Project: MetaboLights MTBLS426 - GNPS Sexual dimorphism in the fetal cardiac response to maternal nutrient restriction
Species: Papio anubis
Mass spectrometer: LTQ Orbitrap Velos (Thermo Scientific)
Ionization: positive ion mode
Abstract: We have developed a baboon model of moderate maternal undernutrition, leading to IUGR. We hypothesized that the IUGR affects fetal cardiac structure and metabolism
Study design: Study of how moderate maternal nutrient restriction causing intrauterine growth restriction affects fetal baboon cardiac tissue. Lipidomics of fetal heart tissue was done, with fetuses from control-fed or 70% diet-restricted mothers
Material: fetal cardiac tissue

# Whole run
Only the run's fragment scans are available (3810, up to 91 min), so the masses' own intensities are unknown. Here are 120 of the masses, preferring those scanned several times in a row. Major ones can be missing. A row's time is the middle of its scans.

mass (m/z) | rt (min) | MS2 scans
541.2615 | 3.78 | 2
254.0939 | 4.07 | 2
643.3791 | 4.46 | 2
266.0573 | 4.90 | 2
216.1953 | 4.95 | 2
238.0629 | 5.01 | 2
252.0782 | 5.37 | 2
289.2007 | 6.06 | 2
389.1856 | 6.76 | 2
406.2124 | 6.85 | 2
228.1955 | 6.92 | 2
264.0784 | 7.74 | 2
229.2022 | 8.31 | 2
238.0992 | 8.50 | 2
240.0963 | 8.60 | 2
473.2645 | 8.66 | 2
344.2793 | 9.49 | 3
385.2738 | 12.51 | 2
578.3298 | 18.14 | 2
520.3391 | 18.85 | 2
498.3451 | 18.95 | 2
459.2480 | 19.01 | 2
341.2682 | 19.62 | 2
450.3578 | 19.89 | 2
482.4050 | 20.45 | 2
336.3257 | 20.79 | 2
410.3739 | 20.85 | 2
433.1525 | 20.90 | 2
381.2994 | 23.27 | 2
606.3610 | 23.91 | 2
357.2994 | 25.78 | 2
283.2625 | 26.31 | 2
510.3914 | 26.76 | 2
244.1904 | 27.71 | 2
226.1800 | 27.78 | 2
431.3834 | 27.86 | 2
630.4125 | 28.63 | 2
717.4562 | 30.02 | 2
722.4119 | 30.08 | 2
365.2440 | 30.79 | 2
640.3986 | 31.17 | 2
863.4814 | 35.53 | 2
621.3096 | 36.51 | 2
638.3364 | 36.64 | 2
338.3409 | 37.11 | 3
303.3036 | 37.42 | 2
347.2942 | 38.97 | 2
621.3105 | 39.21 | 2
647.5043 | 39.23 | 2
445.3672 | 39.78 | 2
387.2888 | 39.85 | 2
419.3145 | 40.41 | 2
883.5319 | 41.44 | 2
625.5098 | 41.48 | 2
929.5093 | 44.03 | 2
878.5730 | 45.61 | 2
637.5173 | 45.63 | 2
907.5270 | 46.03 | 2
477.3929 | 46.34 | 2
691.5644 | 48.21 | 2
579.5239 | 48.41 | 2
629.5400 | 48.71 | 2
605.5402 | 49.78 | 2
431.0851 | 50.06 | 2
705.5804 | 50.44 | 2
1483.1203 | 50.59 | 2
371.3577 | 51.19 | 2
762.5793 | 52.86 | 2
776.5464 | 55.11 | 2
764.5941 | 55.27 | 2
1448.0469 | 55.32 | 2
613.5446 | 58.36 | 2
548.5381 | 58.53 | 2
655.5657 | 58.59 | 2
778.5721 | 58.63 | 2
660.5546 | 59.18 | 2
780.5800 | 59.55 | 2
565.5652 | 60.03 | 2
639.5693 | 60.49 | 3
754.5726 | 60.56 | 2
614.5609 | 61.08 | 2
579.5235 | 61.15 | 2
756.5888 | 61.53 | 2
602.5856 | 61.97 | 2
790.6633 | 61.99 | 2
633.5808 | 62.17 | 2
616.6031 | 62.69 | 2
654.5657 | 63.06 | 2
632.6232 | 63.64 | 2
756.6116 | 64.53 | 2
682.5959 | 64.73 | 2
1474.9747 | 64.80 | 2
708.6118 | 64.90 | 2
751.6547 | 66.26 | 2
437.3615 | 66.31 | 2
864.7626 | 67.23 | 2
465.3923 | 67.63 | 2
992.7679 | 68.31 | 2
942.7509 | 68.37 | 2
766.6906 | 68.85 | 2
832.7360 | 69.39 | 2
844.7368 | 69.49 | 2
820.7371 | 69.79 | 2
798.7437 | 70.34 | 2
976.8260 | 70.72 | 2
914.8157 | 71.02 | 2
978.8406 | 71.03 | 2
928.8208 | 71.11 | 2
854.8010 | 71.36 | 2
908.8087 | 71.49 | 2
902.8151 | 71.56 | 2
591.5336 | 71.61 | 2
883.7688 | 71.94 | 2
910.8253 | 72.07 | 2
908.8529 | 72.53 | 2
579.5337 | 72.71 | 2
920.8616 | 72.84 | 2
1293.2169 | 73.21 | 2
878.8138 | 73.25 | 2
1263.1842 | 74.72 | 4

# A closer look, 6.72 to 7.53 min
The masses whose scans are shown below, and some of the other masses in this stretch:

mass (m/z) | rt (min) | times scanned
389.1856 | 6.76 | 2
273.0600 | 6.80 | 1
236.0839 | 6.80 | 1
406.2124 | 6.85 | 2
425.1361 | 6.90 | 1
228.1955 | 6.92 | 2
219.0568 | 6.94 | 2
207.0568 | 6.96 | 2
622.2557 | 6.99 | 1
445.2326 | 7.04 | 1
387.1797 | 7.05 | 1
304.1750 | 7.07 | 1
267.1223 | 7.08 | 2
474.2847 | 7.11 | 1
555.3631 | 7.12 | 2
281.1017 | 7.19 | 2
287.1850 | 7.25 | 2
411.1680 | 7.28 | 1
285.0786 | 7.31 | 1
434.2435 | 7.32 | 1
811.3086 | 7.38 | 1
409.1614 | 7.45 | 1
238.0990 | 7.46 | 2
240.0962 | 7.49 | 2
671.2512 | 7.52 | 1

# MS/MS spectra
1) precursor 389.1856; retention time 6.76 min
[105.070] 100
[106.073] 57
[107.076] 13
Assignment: Low-mass fragments fit 105.070 C8H9+. Formula candidates: C24H25N2O3+ 0.34.

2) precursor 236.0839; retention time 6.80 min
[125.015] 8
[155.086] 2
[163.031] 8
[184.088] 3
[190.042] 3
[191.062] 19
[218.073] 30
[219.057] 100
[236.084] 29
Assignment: Ion formula probably C13H15ClNO+. (p = 0.66).
Peak assignments: 236.084: C13H15ClNO+ precursor; 219.057: C13H12ClO+ (loss of NH3); 218.073: C13H13ClN+ (loss of H2O); 191.062: C12H12Cl+ (loss of CH3NO); 163.031: C10H8Cl+ (loss of C3H7NO); 125.015: C7H6Cl+ (loss of C6H9NO)

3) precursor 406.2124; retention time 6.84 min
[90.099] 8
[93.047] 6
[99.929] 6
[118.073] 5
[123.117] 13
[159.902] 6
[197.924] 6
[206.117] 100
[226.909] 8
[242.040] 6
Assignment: Low-mass fragments fit 123.117 C9H15+. Formula candidates: C22H33NO4P+ 0.12.

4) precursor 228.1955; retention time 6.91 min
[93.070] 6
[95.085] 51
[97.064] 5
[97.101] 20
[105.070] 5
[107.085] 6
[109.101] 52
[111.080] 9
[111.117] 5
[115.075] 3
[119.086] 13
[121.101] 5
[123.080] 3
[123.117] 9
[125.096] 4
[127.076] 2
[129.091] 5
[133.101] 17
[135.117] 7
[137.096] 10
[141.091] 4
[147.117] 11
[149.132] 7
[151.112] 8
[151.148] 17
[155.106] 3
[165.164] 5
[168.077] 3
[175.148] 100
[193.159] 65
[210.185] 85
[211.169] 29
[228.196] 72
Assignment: Composition C13H26NO2+; not identified further. (p = 1.00).
Peak assignments: 228.196: C13H26NO2+ precursor; 211.169: C13H23O2+ (loss of NH3); 210.185: C13H24NO+ (loss of H2O); 193.159: C13H21O+ (loss of H2O + NH3); 175.148: C13H19+ (loss of 2 H2O + NH3); 165.164: C12H21+ (loss of CH5NO2); 151.148: C11H19+ (loss of C2H7NO2); 151.112: C10H15O+; 149.132: C11H17+; 147.117: C11H15+; 135.117: C10H15+; 133.101: C10H13+; 129.091: C7H13O2+ (loss of C6H13N); 123.117: C9H15+ (loss of C4H11NO2); 121.101: C9H13+; 119.086: C9H11+; 111.117: C8H15+ (loss of C5H11NO2); 111.080: C7H11O+ (loss of C6H15NO); 109.101: C8H13+ (loss of C5H13NO2); 107.085: C8H11+; 105.070: C8H9+; 97.101: C7H13+ (loss of C6H13NO2); 97.064: C6H9O+ (loss of C7H17NO); 95.085: C7H11+ (loss of C6H15NO2); 93.070: C7H9+

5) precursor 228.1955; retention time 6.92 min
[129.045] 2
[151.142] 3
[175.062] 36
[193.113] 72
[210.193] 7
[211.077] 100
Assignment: Ion formula probably C13H26NO2+. Much of the strong signal is not assigned to this ion.

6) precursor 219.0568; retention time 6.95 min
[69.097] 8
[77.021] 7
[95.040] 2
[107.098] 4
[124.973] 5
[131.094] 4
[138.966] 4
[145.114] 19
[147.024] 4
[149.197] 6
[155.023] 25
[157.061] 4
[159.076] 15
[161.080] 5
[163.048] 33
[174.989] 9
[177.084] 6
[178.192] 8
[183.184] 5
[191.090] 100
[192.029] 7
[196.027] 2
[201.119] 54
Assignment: Composition C13H12ClO+; not identified further. A better scan would help confirm this. Much of the strong signal is not assigned to this ion.

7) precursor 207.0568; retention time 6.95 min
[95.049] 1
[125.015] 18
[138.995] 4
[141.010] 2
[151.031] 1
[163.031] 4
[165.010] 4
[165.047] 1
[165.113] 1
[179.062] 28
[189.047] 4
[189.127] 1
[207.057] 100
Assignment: Composition C12H12ClO+; not identified further. (p = 0.99).
Ranked candidates: 0.22 2-(2-chlorophenyl)-2-hydroxycyclohexan-1-one, O=C1CCCCC1(O)c1ccccc1Cl as [M+H-H2O]+; 0.04 2-(4-chlorophenyl)cyclohex-2-en-1-one, O=C1CCCC=C1c1ccc(Cl)cc1 as [M+H]+; 0.04 2-[(2-chlorophenyl)methylidene]cyclopentan-1-one, O=C1CCCC1=Cc1ccccc1Cl as [M+H]+; 0.70 not listed
Peak assignments: 207.057: C12H12ClO+ precursor; 189.047: C12H10Cl+ (loss of H2O); 179.062: C11H12Cl+ (loss of CO); 165.010: C9H6ClO+ (loss of C3H6); 163.031: C10H8Cl+ (loss of C2H4O); 141.010: C7H6ClO+ (loss of C5H6); 138.995: C7H4ClO+ (loss of C5H8); 125.015: C7H6Cl+ (loss of C5H6O); 95.049: C6H7O+ (loss of C6H5Cl)

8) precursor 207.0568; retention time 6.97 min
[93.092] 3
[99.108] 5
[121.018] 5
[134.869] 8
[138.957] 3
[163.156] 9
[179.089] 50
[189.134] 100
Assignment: Composition C12H12ClO+; not identified further. A better scan would help confirm this. Much of the strong signal is not assigned to this ion.

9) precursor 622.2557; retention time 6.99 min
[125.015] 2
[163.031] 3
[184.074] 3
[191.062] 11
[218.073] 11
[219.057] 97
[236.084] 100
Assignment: Formula candidates: C34H41NO8P+ 0.76. Top candidate: [M+H]+ of C34H40NO8P.

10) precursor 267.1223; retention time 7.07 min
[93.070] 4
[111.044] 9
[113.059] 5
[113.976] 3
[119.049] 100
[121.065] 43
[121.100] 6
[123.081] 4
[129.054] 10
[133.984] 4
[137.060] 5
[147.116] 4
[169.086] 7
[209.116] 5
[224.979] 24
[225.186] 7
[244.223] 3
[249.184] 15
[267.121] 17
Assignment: Ion formula probably C14H19O5+. (p = 0.59).
Peak assignments: 267.121: C14H19O5+ precursor; 209.116: C12H17O3+ (loss of C2H2O2); 169.086: C9H13O3+ (loss of C5H6O2); 137.060: C8H9O2+ (loss of C6H10O3); 129.054: C6H9O3+ (loss of C8H10O2); 121.100: C9H13+ (loss of C5H6O5); 121.065: C8H9O+ (loss of C6H10O4); 119.049: C8H7O+ (loss of C6H12O4); 113.059: C6H9O2+ (loss of C8H10O3); 111.044: C6H7O2+ (loss of C8H12O3); 93.070: C7H9+ (loss of C7H10O5)

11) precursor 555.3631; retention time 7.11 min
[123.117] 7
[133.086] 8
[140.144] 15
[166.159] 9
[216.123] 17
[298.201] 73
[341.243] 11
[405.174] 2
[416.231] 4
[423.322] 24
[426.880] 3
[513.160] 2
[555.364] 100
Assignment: Neutral losses: C5H8O4 to 423.322. Low-mass fragments fit 166.159 C11H20N+, 140.144 C9H18N+, 133.086 C6H13O3+, 123.117 C9H15+. Formula candidates: C29H51N2O8+ 0.47.

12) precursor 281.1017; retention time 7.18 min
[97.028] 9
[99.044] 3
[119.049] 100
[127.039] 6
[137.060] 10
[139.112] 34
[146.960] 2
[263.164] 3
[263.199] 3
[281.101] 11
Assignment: Composition C14H17O6+; not identified further. (p = 0.95).
Peak assignments: 281.101: C14H17O6+ precursor; 137.060: C8H9O2+ (loss of C6H8O4); 127.039: C6H7O3+ (loss of C8H10O3); 119.049: C8H7O+ (loss of C6H10O5); 97.028: C5H5O2+ (loss of C9H12O4)

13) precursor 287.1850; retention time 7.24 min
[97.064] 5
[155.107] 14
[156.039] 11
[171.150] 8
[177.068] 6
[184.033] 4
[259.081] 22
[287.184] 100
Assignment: Low-mass fragments fit 171.150 C9H19N2O+, 155.107 C9H15O2+.

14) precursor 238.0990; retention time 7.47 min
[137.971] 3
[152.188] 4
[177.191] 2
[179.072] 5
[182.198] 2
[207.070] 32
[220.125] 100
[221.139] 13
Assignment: Composition C13H17ClNO+; not identified further. A better scan would help confirm this. Much of the strong signal is not assigned to this ion.

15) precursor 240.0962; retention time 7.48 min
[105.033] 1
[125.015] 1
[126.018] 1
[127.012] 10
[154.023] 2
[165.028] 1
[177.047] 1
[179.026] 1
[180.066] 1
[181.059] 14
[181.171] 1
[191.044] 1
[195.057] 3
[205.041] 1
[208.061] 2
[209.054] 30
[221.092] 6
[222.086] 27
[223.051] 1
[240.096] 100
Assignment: Ion formula probably C13H17ClNO+. The selected precursor is its M+2 isotope peak.

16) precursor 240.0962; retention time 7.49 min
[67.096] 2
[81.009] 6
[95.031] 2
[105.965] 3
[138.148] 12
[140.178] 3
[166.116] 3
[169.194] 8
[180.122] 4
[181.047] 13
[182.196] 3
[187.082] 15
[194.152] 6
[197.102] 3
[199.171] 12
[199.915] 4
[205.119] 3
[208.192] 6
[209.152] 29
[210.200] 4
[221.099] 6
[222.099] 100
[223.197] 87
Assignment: Ion formula probably C13H17ClNO+. The selected precursor is its M+2 isotope peak.

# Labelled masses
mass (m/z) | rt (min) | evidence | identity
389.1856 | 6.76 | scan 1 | unlabelled
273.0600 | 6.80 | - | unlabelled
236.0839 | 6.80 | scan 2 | tentatively C13H15ClNO+
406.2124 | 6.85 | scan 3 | unlabelled
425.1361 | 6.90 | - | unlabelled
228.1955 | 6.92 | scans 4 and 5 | C13H26NO2+
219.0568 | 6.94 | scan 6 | probably C13H12ClO+ (the spectrum may be mixed)
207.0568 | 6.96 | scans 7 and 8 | C12H12ClO+
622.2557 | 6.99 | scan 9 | unlabelled
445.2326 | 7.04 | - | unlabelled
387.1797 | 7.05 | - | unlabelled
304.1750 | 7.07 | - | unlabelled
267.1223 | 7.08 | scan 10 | tentatively C14H19O5+
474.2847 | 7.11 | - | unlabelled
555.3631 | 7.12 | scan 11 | unlabelled
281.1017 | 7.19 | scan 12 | C14H17O6+
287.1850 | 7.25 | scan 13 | unlabelled
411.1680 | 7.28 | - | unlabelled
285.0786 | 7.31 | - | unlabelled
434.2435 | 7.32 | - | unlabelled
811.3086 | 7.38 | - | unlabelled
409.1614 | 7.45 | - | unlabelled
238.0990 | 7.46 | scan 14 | probably C13H17ClNO+ (the spectrum may be mixed)
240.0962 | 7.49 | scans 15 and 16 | perhaps an isotope peak of C13H17ClNO+
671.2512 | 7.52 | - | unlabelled